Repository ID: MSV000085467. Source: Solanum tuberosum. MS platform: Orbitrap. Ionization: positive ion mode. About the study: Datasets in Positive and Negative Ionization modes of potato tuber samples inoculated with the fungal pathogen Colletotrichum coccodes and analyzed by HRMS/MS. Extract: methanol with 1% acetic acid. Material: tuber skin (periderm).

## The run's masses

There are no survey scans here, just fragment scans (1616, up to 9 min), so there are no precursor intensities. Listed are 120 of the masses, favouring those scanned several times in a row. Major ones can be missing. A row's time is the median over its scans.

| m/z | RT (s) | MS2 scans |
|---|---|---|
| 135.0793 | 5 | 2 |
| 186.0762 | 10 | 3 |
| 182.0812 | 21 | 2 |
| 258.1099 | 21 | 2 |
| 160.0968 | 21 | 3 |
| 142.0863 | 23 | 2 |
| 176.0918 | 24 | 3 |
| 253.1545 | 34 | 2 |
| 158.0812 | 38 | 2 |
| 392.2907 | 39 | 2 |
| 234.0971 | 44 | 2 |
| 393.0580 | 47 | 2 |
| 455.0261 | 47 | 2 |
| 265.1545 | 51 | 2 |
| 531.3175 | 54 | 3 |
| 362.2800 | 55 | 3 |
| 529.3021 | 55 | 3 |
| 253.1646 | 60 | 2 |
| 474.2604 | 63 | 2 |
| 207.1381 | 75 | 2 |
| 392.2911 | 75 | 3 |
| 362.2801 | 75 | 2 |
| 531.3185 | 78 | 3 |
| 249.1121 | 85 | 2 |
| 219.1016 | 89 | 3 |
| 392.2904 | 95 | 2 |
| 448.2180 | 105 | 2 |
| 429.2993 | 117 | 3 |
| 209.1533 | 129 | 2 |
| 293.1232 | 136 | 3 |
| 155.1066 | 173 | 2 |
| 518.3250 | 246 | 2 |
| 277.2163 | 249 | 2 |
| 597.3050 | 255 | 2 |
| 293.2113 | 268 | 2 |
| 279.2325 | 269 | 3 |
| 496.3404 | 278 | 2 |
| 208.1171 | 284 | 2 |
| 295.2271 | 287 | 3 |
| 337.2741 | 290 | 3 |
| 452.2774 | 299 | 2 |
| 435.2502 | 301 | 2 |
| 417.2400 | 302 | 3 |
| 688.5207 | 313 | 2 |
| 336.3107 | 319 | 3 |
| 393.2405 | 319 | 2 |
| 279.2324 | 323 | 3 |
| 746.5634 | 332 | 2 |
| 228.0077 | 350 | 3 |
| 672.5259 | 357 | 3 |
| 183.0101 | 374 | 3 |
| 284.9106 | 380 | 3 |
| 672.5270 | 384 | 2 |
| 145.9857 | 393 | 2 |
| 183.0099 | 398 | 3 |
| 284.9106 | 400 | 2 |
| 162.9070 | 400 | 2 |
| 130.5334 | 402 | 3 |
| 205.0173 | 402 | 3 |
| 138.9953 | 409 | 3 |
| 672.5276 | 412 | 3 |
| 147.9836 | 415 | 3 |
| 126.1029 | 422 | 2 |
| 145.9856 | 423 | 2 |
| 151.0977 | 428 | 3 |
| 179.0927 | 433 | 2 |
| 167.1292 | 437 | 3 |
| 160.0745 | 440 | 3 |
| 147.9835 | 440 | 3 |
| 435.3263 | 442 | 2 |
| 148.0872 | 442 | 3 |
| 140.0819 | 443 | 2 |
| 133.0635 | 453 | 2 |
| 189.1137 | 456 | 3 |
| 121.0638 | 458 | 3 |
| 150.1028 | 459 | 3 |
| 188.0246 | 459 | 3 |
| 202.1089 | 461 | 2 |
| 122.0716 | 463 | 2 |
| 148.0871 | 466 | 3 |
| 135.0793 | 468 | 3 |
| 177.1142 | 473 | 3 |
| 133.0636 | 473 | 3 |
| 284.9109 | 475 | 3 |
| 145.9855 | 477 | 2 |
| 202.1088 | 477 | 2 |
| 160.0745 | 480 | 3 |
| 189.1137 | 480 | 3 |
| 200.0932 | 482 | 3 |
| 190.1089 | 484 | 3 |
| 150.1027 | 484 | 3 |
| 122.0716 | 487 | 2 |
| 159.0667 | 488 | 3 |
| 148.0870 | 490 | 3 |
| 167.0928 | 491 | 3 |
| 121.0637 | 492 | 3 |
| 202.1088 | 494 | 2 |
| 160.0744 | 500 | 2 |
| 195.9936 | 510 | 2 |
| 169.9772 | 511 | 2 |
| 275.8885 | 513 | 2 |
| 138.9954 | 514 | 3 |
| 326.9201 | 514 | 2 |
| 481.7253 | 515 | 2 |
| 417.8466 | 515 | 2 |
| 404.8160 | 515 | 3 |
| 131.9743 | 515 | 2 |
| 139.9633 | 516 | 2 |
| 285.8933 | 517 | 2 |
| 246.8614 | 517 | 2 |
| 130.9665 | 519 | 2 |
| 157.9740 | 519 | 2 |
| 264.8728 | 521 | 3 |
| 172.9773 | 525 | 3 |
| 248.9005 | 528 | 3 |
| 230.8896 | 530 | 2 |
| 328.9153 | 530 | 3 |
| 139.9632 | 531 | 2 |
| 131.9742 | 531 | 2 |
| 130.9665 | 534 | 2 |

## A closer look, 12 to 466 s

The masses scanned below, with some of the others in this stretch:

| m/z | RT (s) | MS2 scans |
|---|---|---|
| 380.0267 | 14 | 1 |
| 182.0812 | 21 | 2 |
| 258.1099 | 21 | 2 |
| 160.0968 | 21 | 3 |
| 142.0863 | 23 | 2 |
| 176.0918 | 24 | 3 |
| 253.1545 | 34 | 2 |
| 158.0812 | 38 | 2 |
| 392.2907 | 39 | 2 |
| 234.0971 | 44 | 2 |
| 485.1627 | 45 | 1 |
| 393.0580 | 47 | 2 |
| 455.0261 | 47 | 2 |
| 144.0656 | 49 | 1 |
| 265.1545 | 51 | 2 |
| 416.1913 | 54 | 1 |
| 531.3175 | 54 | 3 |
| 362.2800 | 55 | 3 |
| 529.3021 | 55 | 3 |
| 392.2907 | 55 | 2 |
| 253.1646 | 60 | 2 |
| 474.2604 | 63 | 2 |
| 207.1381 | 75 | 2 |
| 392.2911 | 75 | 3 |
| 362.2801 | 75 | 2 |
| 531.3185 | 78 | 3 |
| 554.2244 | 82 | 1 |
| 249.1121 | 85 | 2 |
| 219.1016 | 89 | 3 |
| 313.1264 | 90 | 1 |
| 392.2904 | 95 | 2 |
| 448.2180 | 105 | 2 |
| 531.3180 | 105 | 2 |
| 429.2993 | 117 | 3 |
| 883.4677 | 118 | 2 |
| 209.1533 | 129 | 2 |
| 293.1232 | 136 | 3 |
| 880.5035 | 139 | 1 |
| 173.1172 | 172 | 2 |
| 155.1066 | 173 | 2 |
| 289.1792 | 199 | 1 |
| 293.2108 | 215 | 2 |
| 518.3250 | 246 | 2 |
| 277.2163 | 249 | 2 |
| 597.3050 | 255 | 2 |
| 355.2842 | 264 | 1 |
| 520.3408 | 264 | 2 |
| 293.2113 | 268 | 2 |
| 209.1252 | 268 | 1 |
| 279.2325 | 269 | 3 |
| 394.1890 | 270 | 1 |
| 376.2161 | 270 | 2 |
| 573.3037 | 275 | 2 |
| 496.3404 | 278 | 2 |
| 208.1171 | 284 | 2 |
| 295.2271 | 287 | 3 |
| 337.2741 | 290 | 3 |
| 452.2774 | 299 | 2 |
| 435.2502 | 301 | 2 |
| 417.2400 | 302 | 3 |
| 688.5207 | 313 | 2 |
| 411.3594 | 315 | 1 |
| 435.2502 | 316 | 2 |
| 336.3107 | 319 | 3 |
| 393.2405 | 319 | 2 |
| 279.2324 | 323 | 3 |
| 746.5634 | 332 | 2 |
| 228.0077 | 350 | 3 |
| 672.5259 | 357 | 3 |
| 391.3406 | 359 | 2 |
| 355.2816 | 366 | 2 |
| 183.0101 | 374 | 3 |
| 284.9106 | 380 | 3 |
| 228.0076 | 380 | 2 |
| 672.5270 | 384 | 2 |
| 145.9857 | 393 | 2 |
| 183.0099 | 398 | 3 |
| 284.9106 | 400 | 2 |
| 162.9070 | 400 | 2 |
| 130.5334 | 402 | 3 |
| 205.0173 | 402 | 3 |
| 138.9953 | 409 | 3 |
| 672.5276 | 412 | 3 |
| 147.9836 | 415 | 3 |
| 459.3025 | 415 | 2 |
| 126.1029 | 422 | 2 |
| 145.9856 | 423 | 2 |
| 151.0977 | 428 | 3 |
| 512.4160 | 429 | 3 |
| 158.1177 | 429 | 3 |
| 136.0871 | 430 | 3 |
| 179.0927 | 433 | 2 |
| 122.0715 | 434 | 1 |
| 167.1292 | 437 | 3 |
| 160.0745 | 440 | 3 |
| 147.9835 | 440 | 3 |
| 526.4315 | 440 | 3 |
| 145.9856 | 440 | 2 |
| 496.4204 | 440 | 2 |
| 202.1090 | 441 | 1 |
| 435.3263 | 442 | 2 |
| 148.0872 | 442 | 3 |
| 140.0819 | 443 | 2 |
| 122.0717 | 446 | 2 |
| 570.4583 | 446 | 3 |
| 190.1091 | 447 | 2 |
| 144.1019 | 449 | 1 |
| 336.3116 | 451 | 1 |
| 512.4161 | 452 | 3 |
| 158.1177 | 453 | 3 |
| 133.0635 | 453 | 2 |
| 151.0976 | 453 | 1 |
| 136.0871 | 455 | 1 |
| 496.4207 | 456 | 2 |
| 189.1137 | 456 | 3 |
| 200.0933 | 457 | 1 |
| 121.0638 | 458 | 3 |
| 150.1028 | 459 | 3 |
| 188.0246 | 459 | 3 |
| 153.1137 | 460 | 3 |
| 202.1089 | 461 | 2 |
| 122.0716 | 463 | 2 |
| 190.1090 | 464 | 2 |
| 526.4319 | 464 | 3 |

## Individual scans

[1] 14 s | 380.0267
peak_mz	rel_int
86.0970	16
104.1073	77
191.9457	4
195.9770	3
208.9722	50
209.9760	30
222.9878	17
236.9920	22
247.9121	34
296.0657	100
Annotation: Small ions: 104.1073 C5H14NO+, 86.0970 C5H12N+. Possible markers: 104.1073 (choline), 86.0970 (leucine or isoleucine immonium).

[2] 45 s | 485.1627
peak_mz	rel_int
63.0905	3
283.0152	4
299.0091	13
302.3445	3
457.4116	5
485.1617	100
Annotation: Composition C20H30NaO12+; not identified further. This ion alone may not settle the call.

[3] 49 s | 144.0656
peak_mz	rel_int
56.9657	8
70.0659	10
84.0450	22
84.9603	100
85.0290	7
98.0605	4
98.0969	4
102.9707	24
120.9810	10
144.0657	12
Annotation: Composition C6H10NO3+; not identified further. This ion alone may not settle the call. Some main peaks are unassigned, so the spectrum may be mixed.

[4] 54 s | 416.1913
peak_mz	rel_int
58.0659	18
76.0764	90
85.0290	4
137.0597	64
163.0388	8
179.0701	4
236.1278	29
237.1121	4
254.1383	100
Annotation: Best ion formula, uncertain: C19H30NO9+.
Chance of each structure for C19H29NO9 [M+H]+:
  Pterocereine, COc1cc2c(c(OC3OC(CO)C(O)C(O)C3O)c1OC)CCN(C)C2CO (0.10)
  other (0.90)
Annotated peaks:
  m/z 58.0659 C3H8N+
  m/z 76.0764 C3H10NO+
  m/z 137.0597 C8H9O2+
  m/z 163.0388 C9H7O3+
  m/z 179.0701 C10H11O3+
  m/z 236.1278 C13H18NO3+ (loss of C6H12O6)
  m/z 237.1121 C13H17O4+ (loss of C6H13NO5)
  m/z 254.1383 C13H20NO4+ (loss of C6H10O5)

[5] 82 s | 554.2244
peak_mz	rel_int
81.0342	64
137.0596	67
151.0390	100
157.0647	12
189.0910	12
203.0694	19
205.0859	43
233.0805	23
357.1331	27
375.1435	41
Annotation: Likely formula C26H32O12 ([M+NH4]+, ion C26H36NO12+). Likely class: Lignan glycosides.
Chance of each structure for C26H32O12 [M+NH4]+:
  1-Hydroxypinoresinol 1-O-glucoside, COc1cc(C2OCC3(OC4OC(CO)C(O)C(O)C4O)C(c4ccc(O)c(OC)c4)OCC23)ccc1O (0.28)
  COc1cc(C2OCC(C(=O)c3ccc(OC4OC(CO)C(O)C(O)C4O)c(OC)c3)C2CO)ccc1O (0.10)
  4beta-[(beta-glucopyranosyl)hydroxy]-pinoresinol, COc1cc(C2OC(OC3OC(CO)C(O)C(O)C3O)C3C(c4ccc(O)c(OC)c4)OCC23)ccc1O (0.04)
  COc1cc(C(=O)C2COC(c3ccc(OC4OC(CO)C(O)C(O)C4O)c(OC)c3)C2CO)ccc1O (0.04)
  other (0.54)
Annotated peaks:
  m/z 81.0342 C5H5O+
  m/z 137.0596 C8H9O2+
  m/z 151.0390 C8H7O3+
  m/z 157.0647 C11H9O+
  m/z 189.0910 C12H13O2+
  m/z 205.0859 C12H13O3+
  m/z 233.0805 C13H13O4+
  m/z 357.1331 C20H21O6+ (loss of C6H15NO6)
  m/z 375.1435 C20H23O7+ (loss of C6H13NO5)

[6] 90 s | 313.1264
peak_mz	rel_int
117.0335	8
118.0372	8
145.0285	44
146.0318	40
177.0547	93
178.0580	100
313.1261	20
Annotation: Composition C18H18NO4+; not identified further. What was isolated is the M+1 isotope of that ion.

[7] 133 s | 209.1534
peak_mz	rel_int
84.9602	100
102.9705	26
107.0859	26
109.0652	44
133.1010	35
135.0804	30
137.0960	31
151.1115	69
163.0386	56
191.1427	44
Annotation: Likely formula C13H20O2 ([M+H]+, ion C13H21O2+).
Chance of each structure for C13H20O2 [M+H]+:
  CC(=O)C=CC12OC1(C)CCCC2(C)C (0.10)
  CC(=O)C=CC1C(C)=CC(O)CC1(C)C (0.06)
  other (0.84)
Annotated peaks:
  m/z 107.0859 C8H11+ (loss of C5H10O2)
  m/z 109.0652 C7H9O+ (loss of C6H12O)
  m/z 133.1010 C10H13+ (loss of C3H8O2)
  m/z 135.0804 C9H11O+ (loss of C4H10O)
  m/z 137.0960 C9H13O+ (loss of C4H8O)
  m/z 151.1115 C10H15O+ (loss of C3H6O)
  m/z 191.1427 C13H19O+ (loss of H2O)

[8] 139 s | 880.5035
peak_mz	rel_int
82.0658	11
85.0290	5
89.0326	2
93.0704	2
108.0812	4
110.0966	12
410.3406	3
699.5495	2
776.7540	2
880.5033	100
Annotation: Small ions: 110.0966 C7H12N+, 108.0812 C7H10N+, 93.0704 C7H9+, 85.0290 C4H5O2+, 82.0658 C5H8N+.

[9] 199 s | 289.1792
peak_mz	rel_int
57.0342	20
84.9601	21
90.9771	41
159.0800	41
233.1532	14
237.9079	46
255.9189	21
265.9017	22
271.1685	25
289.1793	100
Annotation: Best ion formula, uncertain: C18H25O3+.

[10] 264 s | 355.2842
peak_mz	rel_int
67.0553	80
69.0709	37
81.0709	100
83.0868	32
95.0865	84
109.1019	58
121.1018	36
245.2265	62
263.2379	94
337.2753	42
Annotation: Likely formula C21H38O4 ([M+H]+, ion C21H39O4+).
Annotated peaks:
  m/z 67.0553 C5H7+
  m/z 69.0709 C5H9+
  m/z 81.0709 C6H9+
  m/z 95.0865 C7H11+
  m/z 109.1019 C8H13+
  m/z 121.1018 C9H13+
  m/z 245.2265 C18H29+
  m/z 263.2379 C18H31O+ (loss of C3H8O3)
  m/z 337.2753 C21H37O3+ (loss of H2O)

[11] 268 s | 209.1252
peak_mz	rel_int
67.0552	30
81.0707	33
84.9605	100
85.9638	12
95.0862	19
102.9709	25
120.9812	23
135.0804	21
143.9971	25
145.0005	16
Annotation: Small ions: 95.0862 C7H11+, 81.0707 C6H9+, 67.0552 C5H7+.

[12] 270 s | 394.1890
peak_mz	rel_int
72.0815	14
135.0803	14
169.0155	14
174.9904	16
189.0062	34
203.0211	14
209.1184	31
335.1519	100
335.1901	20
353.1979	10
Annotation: Small ions: 72.0815 C4H10N+.

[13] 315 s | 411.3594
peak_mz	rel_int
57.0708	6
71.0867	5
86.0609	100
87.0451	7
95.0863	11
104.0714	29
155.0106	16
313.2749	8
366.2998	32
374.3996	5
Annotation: Ranked ion formulas (unconfirmed): C24H47N2O3+, score 0.68. If right, neutral C24H46N2O3, [M+H]+. If C24H47N2O3+: assigned ions: 366.2998 C22H40NO3+, 313.2749 C19H37O3+, 104.0714 C4H10NO2+, 95.0863 C7H11+, 87.0451 C4H7O2+, 86.0609 C4H8NO+, 71.0867 C5H11+, 57.0708 C4H9+.

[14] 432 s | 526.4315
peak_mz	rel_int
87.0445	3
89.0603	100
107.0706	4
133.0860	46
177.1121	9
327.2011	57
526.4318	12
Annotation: Likely formula C27H56O8 ([M+NH4]+, ion C27H60NO8+). Likely class: Organooxygen compounds.
Chance of each structure for C27H56O8 [M+NH4]+:
  CCCCCCCCCCCCCOCCOCCOCCOCCOCCOCCOCCO (0.19)
  CCCCCCCCCCCC(C)OCCOCCOCCOCCOCCOCCOCCO (in silico) (0.10)
  other (0.71)
Annotated peaks:
  m/z 327.2011 C14H31O8+ (loss of C13H29N)
  m/z 526.4318 precursor

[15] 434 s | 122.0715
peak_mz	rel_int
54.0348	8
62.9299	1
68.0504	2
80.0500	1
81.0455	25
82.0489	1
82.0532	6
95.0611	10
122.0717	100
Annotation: Composition C6H8N3+; not identified further.
Annotated peaks:
  m/z 54.0348 C3H4N+ (loss of C3H4N2)
  m/z 68.0504 C4H6N+ (loss of C2H2N2)
  m/z 81.0455 C4H5N2+ (loss of C2H3N)
  m/z 95.0611 C5H7N2+ (loss of HCN)
  m/z 122.0717 precursor

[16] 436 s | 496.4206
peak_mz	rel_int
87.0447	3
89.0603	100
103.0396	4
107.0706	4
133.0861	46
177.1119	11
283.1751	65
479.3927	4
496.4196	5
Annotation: Likely formula C26H54O7 ([M+NH4]+, ion C26H58NO7+). Likely class: Organooxygen compounds.
Annotated peaks:
  m/z 107.0706 C4H11O3+
  m/z 283.1751 C12H27O7+
  m/z 496.4196 precursor

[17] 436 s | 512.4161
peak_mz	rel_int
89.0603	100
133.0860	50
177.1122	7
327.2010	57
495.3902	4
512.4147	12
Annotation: Likely formula C26H54O8 ([M+NH4]+, ion C26H58NO8+). Likely class: Organooxygen compounds.
Annotated peaks:
  m/z 89.0603 C4H9O2+
  m/z 133.0860 C6H13O3+
  m/z 177.1122 C8H17O4+
  m/z 327.2010 C14H31O8+ (loss of C12H27N)
  m/z 512.4147 precursor

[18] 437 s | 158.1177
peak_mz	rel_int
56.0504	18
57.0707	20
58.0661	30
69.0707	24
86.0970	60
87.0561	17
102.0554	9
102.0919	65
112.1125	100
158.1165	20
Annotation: Likely formula C8H15NO2 ([M+H]+, ion C8H16NO2+). Likely class: Carboxylic acids and derivatives.
Annotated peaks:
  m/z 56.0504 C3H6N+ (loss of C5H10O2)
  m/z 57.0707 C4H9+ (loss of C4H7NO2)
  m/z 58.0661 C3H8N+ (loss of C5H8O2)
  m/z 69.0707 C5H9+ (loss of C3H7NO2)
  m/z 86.0970 C5H12N+ (loss of C3H4O2)
  m/z 102.0554 C4H8NO2+ (loss of C4H8)
  m/z 102.0919 C5H12NO+ (loss of C3H4O)
  m/z 112.1125 C7H14N+ (loss of CH2O2)
  m/z 158.1165 precursor

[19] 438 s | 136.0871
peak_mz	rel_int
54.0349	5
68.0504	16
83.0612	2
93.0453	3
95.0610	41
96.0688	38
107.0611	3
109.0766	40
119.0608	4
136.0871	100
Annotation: Composition C7H10N3+; not identified further.
Annotated peaks:
  m/z 54.0349 C3H4N+ (loss of C4H6N2)
  m/z 68.0504 C4H6N+ (loss of C3H4N2)
  m/z 83.0612 C4H7N2+ (loss of C3H3N)
  m/z 93.0453 C5H5N2+ (loss of C2H5N)
  m/z 95.0610 C5H7N2+ (loss of C2H3N)
  m/z 107.0611 C6H7N2+ (loss of CH3N)
  m/z 109.0766 C6H9N2+ (loss of HCN)
  m/z 119.0608 C7H7N2+ (loss of NH3)
  m/z 136.0871 precursor

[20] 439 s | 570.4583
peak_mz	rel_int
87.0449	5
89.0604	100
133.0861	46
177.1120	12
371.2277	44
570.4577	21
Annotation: Likely formula C29H60O9 ([M+NH4]+, ion C29H64NO9+). Likely class: Organooxygen compounds.
Chance of each structure for C29H60O9 [M+NH4]+:
  CCCCCCCCCCCC(C)OCCOCCOCCOCCOCCOCCOCCOCCO (0.26)
  CCCCCCCCCCCCCOCCOCCOCCOCCOCCOCCOCCOCCO (0.14)
  CCCCCCCCCCC(CC)OCCOCCOCCOCCOCCOCCOCCOCCO (in silico) (0.04)
  CCCCCCC(CCCCCC)OCCOCCOCCOCCOCCOCCOCCOCCO (in silico) (0.03)
  other (0.53)
Annotated peaks:
  m/z 87.0449 C4H7O2+
  m/z 89.0604 C4H9O2+
  m/z 133.0861 C6H13O3+
  m/z 177.1120 C8H17O4+
  m/z 371.2277 C16H35O9+ (loss of C13H29N)
  m/z 570.4577 precursor

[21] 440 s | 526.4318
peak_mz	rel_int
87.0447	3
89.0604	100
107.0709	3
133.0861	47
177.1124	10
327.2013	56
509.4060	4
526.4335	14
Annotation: Likely formula C27H56O8 ([M+NH4]+, ion C27H60NO8+). Likely class: Organooxygen compounds.
Chance of each structure for C27H56O8 [M+NH4]+:
  CCCCCCCCCCCCCOCCOCCOCCOCCOCCOCCOCCO (0.19)
  CCCCCCCCCCCC(C)OCCOCCOCCOCCOCCOCCOCCO (in silico) (0.10)
  other (0.71)
Annotated peaks:
  m/z 327.2013 C14H31O8+ (loss of C13H29N)
  m/z 526.4335 precursor

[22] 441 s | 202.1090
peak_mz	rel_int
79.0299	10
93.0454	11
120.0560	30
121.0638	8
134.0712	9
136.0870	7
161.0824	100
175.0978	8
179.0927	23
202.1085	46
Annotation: Composition C10H12N5+; not identified further.
Annotated peaks:
  m/z 79.0299 C4H3N2+ (loss of C6H9N3)
  m/z 93.0454 C5H5N2+ (loss of C5H7N3)
  m/z 120.0560 C6H6N3+ (loss of C4H6N2)
  m/z 134.0712 C7H8N3+ (loss of C3H4N2)
  m/z 136.0870 C7H10N3+ (loss of C3H2N2)
  m/z 161.0824 C8H9N4+ (loss of C2H3N)
  m/z 175.0978 C9H11N4+ (loss of HCN)
  m/z 202.1085 precursor

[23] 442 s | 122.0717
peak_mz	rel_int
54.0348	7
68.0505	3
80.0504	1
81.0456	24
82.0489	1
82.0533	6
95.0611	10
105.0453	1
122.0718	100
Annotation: Composition C6H8N3+; not identified further.
Annotated peaks:
  m/z 54.0348 C3H4N+ (loss of C3H4N2)
  m/z 68.0505 C4H6N+ (loss of C2H2N2)
  m/z 80.0504 C5H6N+ (loss of CH2N2)
  m/z 81.0456 C4H5N2+ (loss of C2H3N)
  m/z 95.0611 C5H7N2+ (loss of HCN)
  m/z 105.0453 C6H5N2+ (loss of NH3)
  m/z 122.0718 precursor

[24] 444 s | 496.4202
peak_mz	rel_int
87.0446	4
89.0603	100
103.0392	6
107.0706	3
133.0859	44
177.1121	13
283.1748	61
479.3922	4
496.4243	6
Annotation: Likely formula C26H54O7 ([M+NH4]+, ion C26H58NO7+). Likely class: Organooxygen compounds.
Annotated peaks:
  m/z 103.0392 C4H7O3+
  m/z 283.1748 C12H27O7+
  m/z 496.4243 precursor

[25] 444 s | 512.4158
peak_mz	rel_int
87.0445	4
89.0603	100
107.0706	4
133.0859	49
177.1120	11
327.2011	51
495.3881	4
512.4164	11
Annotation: Likely formula C26H54O8 ([M+NH4]+, ion C26H58NO8+). Likely class: Organooxygen compounds.
Annotated peaks:
  m/z 89.0603 C4H9O2+
  m/z 133.0859 C6H13O3+
  m/z 177.1120 C8H17O4+
  m/z 327.2011 C14H31O8+ (loss of C12H27N)
  m/z 495.3881 C26H55O8+ (loss of NH3)
  m/z 512.4164 precursor

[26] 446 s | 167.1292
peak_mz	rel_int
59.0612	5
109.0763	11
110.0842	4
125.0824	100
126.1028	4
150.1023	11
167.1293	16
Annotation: Composition C8H15N4+; not identified further.
Annotated peaks:
  m/z 59.0612 C2H7N2+ (loss of C6H8N2)
  m/z 109.0763 C6H9N2+ (loss of C2H6N2)
  m/z 125.0824 C5H9N4+ (loss of C3H6)
  m/z 126.1028 C6H12N3+ (loss of C2H3N)
  m/z 150.1023 C8H12N3+ (loss of NH3)
  m/z 167.1293 precursor

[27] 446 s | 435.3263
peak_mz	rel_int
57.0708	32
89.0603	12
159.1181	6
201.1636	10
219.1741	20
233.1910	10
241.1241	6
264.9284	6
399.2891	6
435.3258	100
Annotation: Best ion formula, uncertain: C30H43O2+.
Annotated peaks:
  m/z 57.0708 C4H9+
  m/z 159.1181 C12H15+
  m/z 201.1636 C15H21+
  m/z 219.1741 C15H23O+
  m/z 233.1910 C16H25O+
  m/z 241.1241 C16H17O2+ (loss of C14H26)
  m/z 435.3258 precursor

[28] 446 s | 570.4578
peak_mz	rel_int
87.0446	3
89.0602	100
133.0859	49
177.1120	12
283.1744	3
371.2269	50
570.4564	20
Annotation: Likely formula C29H60O9 ([M+NH4]+, ion C29H64NO9+). Likely class: Organooxygen compounds.
Chance of each structure for C29H60O9 [M+NH4]+:
  CCCCCCCCCCCC(C)OCCOCCOCCOCCOCCOCCOCCOCCO (0.26)
  CCCCCCCCCCCCCOCCOCCOCCOCCOCCOCCOCCOCCO (0.14)
  CCCCCCCCCCC(CC)OCCOCCOCCOCCOCCOCCOCCOCCO (in silico) (0.04)
  CCCCCCC(CCCCCC)OCCOCCOCCOCCOCCOCCOCCOCCO (in silico) (0.03)
  other (0.53)
Annotated peaks:
  m/z 89.0602 C4H9O2+
  m/z 133.0859 C6H13O3+
  m/z 177.1120 C8H17O4+
  m/z 371.2269 C16H35O9+ (loss of C13H29N)
  m/z 570.4564 precursor

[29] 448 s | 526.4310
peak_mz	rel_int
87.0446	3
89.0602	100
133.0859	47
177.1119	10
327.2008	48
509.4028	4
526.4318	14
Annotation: Likely formula C27H56O8 ([M+NH4]+, ion C27H60NO8+). Likely class: Organooxygen compounds.
Chance of each structure for C27H56O8 [M+NH4]+:
  CCCCCCCCCCCCCOCCOCCOCCOCCOCCOCCOCCO (0.19)
  CCCCCCCCCCCC(C)OCCOCCOCCOCCOCCOCCOCCO (in silico) (0.10)
  other (0.71)
Annotated peaks:
  m/z 327.2008 C14H31O8+ (loss of C13H29N)
  m/z 526.4318 precursor

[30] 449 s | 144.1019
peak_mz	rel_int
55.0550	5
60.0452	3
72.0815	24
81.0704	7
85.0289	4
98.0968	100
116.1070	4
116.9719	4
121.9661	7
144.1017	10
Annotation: Composition C7H14NO2+; not identified further. Likely class: Carboxylic acids and derivatives.
Annotated peaks:
  m/z 55.0550 C4H7+ (loss of C3H7NO2)
  m/z 72.0815 C4H10N+ (loss of C3H4O2)
  m/z 81.0704 C6H9+ (loss of CH5NO2)
  m/z 85.0289 C4H5O2+ (loss of C3H9N)
  m/z 98.0968 C6H12N+ (loss of CH2O2)
  m/z 116.1070 C6H14NO+ (loss of CO)
  m/z 144.1017 precursor

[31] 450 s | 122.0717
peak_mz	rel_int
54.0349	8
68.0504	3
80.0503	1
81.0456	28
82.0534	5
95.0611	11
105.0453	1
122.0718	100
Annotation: Composition C6H8N3+; not identified further.
Annotated peaks:
  m/z 54.0349 C3H4N+ (loss of C3H4N2)
  m/z 68.0504 C4H6N+ (loss of C2H2N2)
  m/z 81.0456 C4H5N2+ (loss of C2H3N)
  m/z 95.0611 C5H7N2+ (loss of HCN)
  m/z 122.0718 precursor

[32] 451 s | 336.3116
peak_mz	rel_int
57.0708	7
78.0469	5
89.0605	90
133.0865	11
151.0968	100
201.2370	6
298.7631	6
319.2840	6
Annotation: Triethylene Glycol Monododecyl Ether, CCCCCCCCCCCCOCCOCCOCCO or a close isomer (C18H38O4, [M+NH4]+). Likely class: Organooxygen compounds.
Chance of each structure for C18H38O4 [M+NH4]+:
  Triethylene Glycol Monododecyl Ether, CCCCCCCCCCCCOCCOCCOCCO (0.41)
  2-[2-[2-(10-methylundecoxy)ethoxy]ethoxy]ethanol, CC(C)CCCCCCCCCOCCOCCOCCO (0.06)
  2-[2-[2-(3-methylundecoxy)ethoxy]ethoxy]ethanol, CCCCCCCCC(C)CCOCCOCCOCCO (0.05)
  2-[2-[2-(9-methylundecoxy)ethoxy]ethoxy]ethanol, CCC(C)CCCCCCCCOCCOCCOCCO (0.04)
  2-[2-[2-(5-methylundecoxy)ethoxy]ethoxy]ethanol, CCCCCCC(C)CCCCOCCOCCOCCO (0.03)
  other (0.41)
Annotated peaks:
  m/z 57.0708 C4H9+
  m/z 151.0968 C6H15O4+ (loss of C12H27N)
  m/z 319.2840 C18H39O4+ (loss of NH3)

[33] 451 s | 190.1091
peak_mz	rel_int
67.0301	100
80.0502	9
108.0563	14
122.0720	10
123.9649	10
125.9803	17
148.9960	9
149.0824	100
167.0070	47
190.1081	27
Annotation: Composition C9H12N5+; not identified further.
Annotated peaks:
  m/z 67.0301 C3H3N2+ (loss of C6H9N3)
  m/z 80.0502 C5H6N+ (loss of C4H6N4)
  m/z 108.0563 C5H6N3+ (loss of C4H6N2)
  m/z 122.0720 C6H8N3+ (loss of C3H4N2)
  m/z 149.0824 C7H9N4+ (loss of C2H3N)
  m/z 190.1081 precursor

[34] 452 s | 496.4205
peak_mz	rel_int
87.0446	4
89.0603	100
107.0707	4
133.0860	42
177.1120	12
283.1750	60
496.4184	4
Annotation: Likely formula C26H54O7 ([M+NH4]+, ion C26H58NO7+). Likely class: Organooxygen compounds.
Annotated peaks:
  m/z 107.0707 C4H11O3+
  m/z 283.1750 C12H27O7+
  m/z 496.4184 precursor

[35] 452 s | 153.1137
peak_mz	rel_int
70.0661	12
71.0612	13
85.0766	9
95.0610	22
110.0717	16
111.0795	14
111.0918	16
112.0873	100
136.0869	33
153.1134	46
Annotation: Composition C7H13N4+; not identified further.
Annotated peaks:
  m/z 70.0661 C4H8N+ (loss of C3H5N3)
  m/z 71.0612 C3H7N2+ (loss of C4H6N2)
  m/z 85.0766 C4H9N2+ (loss of C3H4N2)
  m/z 95.0610 C5H7N2+ (loss of C2H6N2)
  m/z 110.0717 C5H8N3+ (loss of C2H5N)
  m/z 111.0918 C6H11N2+ (loss of CH2N2)
  m/z 112.0873 C5H10N3+ (loss of C2H3N)
  m/z 136.0869 C7H10N3+ (loss of NH3)
  m/z 153.1134 precursor

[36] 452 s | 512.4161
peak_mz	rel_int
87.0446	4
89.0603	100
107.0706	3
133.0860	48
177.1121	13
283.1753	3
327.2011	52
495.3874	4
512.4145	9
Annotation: Likely formula C26H54O8 ([M+NH4]+, ion C26H58NO8+). Likely class: Organooxygen compounds.
Annotated peaks:
  m/z 89.0603 C4H9O2+
  m/z 133.0860 C6H13O3+
  m/z 177.1121 C8H17O4+
  m/z 327.2011 C14H31O8+ (loss of C12H27N)
  m/z 512.4145 precursor

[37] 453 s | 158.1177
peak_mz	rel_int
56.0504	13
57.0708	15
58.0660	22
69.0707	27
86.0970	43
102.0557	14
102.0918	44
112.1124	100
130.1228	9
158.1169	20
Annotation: Likely formula C8H15NO2 ([M+H]+, ion C8H16NO2+). Likely class: Carboxylic acids and derivatives.
Annotated peaks:
  m/z 56.0504 C3H6N+ (loss of C5H10O2)
  m/z 57.0708 C4H9+ (loss of C4H7NO2)
  m/z 58.0660 C3H8N+ (loss of C5H8O2)
  m/z 69.0707 C5H9+ (loss of C3H7NO2)
  m/z 86.0970 C5H12N+ (loss of C3H4O2)
  m/z 102.0557 C4H8NO2+ (loss of C4H8)
  m/z 102.0918 C5H12NO+ (loss of C3H4O)
  m/z 112.1124 C7H14N+ (loss of CH2O2)
  m/z 130.1228 C7H16NO+ (loss of CO)
  m/z 158.1169 precursor

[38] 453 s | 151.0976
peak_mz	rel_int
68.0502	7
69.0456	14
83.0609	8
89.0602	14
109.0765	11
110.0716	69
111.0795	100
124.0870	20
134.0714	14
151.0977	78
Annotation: Composition C7H11N4+; not identified further.
Annotated peaks:
  m/z 68.0502 C4H6N+ (loss of C3H5N3)
  m/z 69.0456 C3H5N2+ (loss of C4H6N2)
  m/z 83.0609 C4H7N2+ (loss of C3H4N2)
  m/z 109.0765 C6H9N2+ (loss of CH2N2)
  m/z 110.0716 C5H8N3+ (loss of C2H3N)
  m/z 124.0870 C6H10N3+ (loss of HCN)
  m/z 134.0714 C7H8N3+ (loss of NH3)
  m/z 151.0977 precursor

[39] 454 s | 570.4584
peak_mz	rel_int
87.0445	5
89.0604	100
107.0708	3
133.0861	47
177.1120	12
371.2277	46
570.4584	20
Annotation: Likely formula C29H60O9 ([M+NH4]+, ion C29H64NO9+). Likely class: Organooxygen compounds.
Chance of each structure for C29H60O9 [M+NH4]+:
  CCCCCCCCCCCC(C)OCCOCCOCCOCCOCCOCCOCCOCCO (0.26)
  CCCCCCCCCCCCCOCCOCCOCCOCCOCCOCCOCCOCCO (0.14)
  CCCCCCCCCCC(CC)OCCOCCOCCOCCOCCOCCOCCOCCO (in silico) (0.04)
  CCCCCCC(CCCCCC)OCCOCCOCCOCCOCCOCCOCCOCCO (in silico) (0.03)
  other (0.53)
Annotated peaks:
  m/z 87.0445 C4H7O2+
  m/z 89.0604 C4H9O2+
  m/z 133.0861 C6H13O3+
  m/z 177.1120 C8H17O4+
  m/z 371.2277 C16H35O9+ (loss of C13H29N)
  m/z 570.4584 precursor

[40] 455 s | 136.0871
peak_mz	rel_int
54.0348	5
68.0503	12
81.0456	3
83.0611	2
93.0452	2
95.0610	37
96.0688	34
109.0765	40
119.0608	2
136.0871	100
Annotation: Composition C7H10N3+; not identified further.
Annotated peaks:
  m/z 54.0348 C3H4N+ (loss of C4H6N2)
  m/z 68.0503 C4H6N+ (loss of C3H4N2)
  m/z 81.0456 C4H5N2+ (loss of C3H5N)
  m/z 83.0611 C4H7N2+ (loss of C3H3N)
  m/z 93.0452 C5H5N2+ (loss of C2H5N)
  m/z 95.0610 C5H7N2+ (loss of C2H3N)
  m/z 109.0765 C6H9N2+ (loss of HCN)
  m/z 119.0608 C7H7N2+ (loss of NH3)
  m/z 136.0871 precursor

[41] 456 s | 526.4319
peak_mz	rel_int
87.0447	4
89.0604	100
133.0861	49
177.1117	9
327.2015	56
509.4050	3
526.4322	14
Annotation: Likely formula C27H56O8 ([M+NH4]+, ion C27H60NO8+). Likely class: Organooxygen compounds.
Chance of each structure for C27H56O8 [M+NH4]+:
  CCCCCCCCCCCCCOCCOCCOCCOCCOCCOCCOCCO (0.19)
  CCCCCCCCCCCC(C)OCCOCCOCCOCCOCCOCCOCCO (in silico) (0.10)
  other (0.71)
Annotated peaks:
  m/z 327.2015 C14H31O8+ (loss of C13H29N)
  m/z 526.4322 precursor

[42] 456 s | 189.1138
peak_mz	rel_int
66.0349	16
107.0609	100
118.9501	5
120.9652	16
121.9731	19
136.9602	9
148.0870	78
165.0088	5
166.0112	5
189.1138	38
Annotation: Composition C10H13N4+; not identified further.
Annotated peaks:
  m/z 66.0349 C4H4N+ (loss of C6H9N3)
  m/z 107.0609 C6H7N2+ (loss of C4H6N2)
  m/z 148.0870 C8H10N3+ (loss of C2H3N)
  m/z 189.1138 precursor

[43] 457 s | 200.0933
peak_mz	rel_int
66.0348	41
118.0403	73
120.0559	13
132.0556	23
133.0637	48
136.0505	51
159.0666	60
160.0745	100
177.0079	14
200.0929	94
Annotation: Composition C10H10N5+; not identified further.
Annotated peaks:
  m/z 66.0348 C4H4N+ (loss of C6H6N4)
  m/z 118.0403 C6H4N3+ (loss of C4H6N2)
  m/z 120.0559 C6H6N3+ (loss of C4H4N2)
  m/z 132.0556 C7H6N3+ (loss of C3H4N2)
  m/z 133.0637 C7H7N3+•
  m/z 159.0666 C8H7N4+ (loss of C2H3N)
  m/z 160.0745 C8H8N4+•
  m/z 200.0929 precursor

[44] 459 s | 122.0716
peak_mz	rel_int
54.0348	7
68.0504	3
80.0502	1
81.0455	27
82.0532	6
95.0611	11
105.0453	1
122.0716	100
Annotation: Composition C6H8N3+; not identified further.
Annotated peaks:
  m/z 54.0348 C3H4N+ (loss of C3H4N2)
  m/z 68.0504 C4H6N+ (loss of C2H2N2)
  m/z 81.0455 C4H5N2+ (loss of C2H3N)
  m/z 95.0611 C5H7N2+ (loss of HCN)
  m/z 105.0453 C6H5N2+ (loss of NH3)
  m/z 122.0716 precursor

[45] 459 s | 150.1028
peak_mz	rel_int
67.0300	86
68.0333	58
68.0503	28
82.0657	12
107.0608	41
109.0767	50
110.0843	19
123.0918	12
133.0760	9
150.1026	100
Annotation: Composition C8H12N3+; not identified further.
Annotated peaks:
  m/z 67.0300 C3H3N2+ (loss of C5H9N)
  m/z 68.0503 C4H6N+ (loss of C4H6N2)
  m/z 82.0657 C5H8N+ (loss of C3H4N2)
  m/z 107.0608 C6H7N2+ (loss of C2H5N)
  m/z 109.0767 C6H9N2+ (loss of C2H3N)
  m/z 123.0918 C7H11N2+ (loss of HCN)
  m/z 133.0760 C8H9N2+ (loss of NH3)
  m/z 150.1026 precursor

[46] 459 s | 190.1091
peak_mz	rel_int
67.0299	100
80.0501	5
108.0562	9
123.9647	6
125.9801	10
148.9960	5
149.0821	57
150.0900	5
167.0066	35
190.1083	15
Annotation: Composition C9H12N5+; not identified further.
Annotated peaks:
  m/z 67.0299 C3H3N2+ (loss of C6H9N3)
  m/z 80.0501 C5H6N+ (loss of C4H6N4)
  m/z 108.0562 C5H6N3+ (loss of C4H6N2)
  m/z 149.0821 C7H9N4+ (loss of C2H3N)
  m/z 190.1083 precursor

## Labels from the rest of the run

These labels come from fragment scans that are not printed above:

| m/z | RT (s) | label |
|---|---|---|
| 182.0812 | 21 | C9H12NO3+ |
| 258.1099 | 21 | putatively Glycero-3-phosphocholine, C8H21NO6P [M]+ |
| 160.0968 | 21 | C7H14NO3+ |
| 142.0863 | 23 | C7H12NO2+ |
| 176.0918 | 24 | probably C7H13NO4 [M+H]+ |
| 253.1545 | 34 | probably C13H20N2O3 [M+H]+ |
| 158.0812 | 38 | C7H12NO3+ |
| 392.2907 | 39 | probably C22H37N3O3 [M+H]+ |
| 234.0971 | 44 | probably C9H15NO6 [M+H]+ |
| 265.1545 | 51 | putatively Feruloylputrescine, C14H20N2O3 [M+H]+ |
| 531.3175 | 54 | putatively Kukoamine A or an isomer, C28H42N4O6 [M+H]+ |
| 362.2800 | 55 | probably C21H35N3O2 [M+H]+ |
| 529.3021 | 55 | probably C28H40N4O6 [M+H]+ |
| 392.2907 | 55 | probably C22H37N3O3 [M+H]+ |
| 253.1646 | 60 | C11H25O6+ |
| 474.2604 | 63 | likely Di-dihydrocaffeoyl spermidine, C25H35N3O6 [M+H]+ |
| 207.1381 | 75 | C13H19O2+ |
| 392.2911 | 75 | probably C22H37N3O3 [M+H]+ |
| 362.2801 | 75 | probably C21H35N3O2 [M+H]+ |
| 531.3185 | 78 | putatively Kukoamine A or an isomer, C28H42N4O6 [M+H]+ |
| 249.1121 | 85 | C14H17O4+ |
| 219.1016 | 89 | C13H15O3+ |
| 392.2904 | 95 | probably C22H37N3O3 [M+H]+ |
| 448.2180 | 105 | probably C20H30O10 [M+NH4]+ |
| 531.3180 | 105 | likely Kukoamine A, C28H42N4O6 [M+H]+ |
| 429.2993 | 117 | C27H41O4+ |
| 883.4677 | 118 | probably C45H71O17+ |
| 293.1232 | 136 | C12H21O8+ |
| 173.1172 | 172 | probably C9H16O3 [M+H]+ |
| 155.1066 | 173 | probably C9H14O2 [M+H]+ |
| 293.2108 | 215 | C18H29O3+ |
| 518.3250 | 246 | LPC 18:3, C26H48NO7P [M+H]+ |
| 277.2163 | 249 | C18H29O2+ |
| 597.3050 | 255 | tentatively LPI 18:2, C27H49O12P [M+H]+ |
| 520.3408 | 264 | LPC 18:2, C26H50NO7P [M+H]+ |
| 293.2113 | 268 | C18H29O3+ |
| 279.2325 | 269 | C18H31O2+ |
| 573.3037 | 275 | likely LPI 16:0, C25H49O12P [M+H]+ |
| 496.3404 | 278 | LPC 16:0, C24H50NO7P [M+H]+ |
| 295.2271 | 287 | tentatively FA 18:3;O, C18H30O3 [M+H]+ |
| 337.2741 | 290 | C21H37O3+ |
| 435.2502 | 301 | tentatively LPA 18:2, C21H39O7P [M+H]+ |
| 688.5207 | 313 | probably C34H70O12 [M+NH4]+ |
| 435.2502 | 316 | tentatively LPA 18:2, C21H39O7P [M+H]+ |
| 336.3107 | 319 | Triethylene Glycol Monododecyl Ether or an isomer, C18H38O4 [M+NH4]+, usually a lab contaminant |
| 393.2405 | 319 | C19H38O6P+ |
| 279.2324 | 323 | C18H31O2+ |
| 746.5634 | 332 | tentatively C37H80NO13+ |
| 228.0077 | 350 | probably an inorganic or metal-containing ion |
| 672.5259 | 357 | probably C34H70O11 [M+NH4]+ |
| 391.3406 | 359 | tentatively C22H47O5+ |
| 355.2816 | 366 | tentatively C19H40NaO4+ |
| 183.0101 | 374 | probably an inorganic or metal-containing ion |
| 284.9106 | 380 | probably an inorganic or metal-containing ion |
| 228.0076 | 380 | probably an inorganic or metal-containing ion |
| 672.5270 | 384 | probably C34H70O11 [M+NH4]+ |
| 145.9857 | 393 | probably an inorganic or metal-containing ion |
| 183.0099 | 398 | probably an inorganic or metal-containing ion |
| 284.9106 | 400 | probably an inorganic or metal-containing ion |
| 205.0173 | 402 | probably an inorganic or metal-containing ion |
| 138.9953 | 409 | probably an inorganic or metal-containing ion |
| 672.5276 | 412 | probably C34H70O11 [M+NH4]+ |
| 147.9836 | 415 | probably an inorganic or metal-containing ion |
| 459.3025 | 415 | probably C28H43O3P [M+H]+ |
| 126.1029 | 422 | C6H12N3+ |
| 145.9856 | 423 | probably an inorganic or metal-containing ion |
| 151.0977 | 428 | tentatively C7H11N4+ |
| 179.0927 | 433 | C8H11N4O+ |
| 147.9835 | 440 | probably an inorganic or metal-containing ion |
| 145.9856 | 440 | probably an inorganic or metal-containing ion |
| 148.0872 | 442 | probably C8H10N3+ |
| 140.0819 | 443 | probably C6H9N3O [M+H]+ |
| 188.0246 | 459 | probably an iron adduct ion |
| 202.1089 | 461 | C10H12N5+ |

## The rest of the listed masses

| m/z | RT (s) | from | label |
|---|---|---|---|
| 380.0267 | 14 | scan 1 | unknown |
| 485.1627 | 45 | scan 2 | probably C20H30NaO12+ |
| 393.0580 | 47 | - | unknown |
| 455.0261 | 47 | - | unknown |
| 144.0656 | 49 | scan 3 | probably C6H10NO3+ (the spectrum may be mixed) |
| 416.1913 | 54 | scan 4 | tentatively C19H30NO9+ |
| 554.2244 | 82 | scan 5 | probably C26H32O12 [M+NH4]+ |
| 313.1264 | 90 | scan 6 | perhaps an isotope peak of C18H18NO4+ |
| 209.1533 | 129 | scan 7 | probably C13H20O2 [M+H]+ |
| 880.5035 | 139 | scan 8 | unknown |
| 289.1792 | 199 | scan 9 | tentatively C18H25O3+ |
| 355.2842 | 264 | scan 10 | probably C21H38O4 [M+H]+ |
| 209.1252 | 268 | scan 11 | unknown |
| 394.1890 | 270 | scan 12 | unknown |
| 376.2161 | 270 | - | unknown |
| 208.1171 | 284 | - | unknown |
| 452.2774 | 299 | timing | probably [M+NH4]+ of the molecule that gives 435.2502 (tentatively LPA 18:2) |
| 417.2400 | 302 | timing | probably [M+H-H2O]+ of the molecule that gives 435.2502 (tentatively LPA 18:2) |
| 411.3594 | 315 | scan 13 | unknown |
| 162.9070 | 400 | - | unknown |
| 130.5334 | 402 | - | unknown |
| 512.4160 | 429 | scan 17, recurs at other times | probably C26H54O8 [M+NH4]+ (perhaps background, or a peak's tail) |
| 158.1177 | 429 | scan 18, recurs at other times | probably C8H15NO2 [M+H]+ (perhaps background, or a peak's tail) |
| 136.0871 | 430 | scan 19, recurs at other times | C7H10N3+ (perhaps background, or a peak's tail) |
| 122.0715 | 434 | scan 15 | C6H8N3+ |
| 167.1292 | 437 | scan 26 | C8H15N4+ |
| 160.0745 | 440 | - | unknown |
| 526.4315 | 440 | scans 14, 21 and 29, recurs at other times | probably C27H56O8 [M+NH4]+ (perhaps background, or a peak's tail) |
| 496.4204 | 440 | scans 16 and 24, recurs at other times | probably C26H54O7 [M+NH4]+ (perhaps background, or a peak's tail) |
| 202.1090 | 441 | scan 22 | C10H12N5+ |
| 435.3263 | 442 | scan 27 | tentatively C30H43O2+ |
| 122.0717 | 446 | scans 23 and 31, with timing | probably [M+H-H2O]+ of the molecule that gives 140.0819 (C6H9N3O) |
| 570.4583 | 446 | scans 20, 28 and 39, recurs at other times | probably C29H60O9 [M+NH4]+ (perhaps background, or a peak's tail) |
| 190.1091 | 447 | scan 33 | C9H12N5+ |
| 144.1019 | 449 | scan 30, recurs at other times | C7H14NO2+ (perhaps background, or a peak's tail) |
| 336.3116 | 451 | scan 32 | Triethylene Glycol Monododecyl Ether or an isomer, C18H38O4 [M+NH4]+, usually a lab contaminant |
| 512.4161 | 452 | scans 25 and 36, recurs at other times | probably C26H54O8 [M+NH4]+ (perhaps background, or a peak's tail) |
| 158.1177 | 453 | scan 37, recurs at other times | probably C8H15NO2 [M+H]+ (perhaps background, or a peak's tail) |
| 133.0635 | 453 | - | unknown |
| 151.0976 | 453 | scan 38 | C7H11N4+ |
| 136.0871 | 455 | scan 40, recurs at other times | C7H10N3+ (perhaps background, or a peak's tail) |
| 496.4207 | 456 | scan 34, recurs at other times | probably C26H54O7 [M+NH4]+ (perhaps background, or a peak's tail) |
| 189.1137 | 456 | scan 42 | C10H13N4+ |
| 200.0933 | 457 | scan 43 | C10H10N5+ |
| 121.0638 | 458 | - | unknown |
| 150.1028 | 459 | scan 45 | C8H12N3+ |
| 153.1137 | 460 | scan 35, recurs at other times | C7H13N4+ (perhaps background, or a peak's tail) |
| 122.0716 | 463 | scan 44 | C6H8N3+ |
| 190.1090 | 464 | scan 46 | C9H12N5+ |
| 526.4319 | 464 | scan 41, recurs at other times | probably C27H56O8 [M+NH4]+ (perhaps background, or a peak's tail) |

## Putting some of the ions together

- At 301 s, 3 masses probably come from one molecule, tentatively LPA 18:2 (C21H39O7P): 435.2502 [M+H]+, 452.2774 [M+NH4]+ and 417.2400 [M+H-H2O]+.
- At 443 s, 2 masses probably come from one molecule, C6H9N3O: 140.0819 [M+H]+ and 122.0717 [M+H-H2O]+.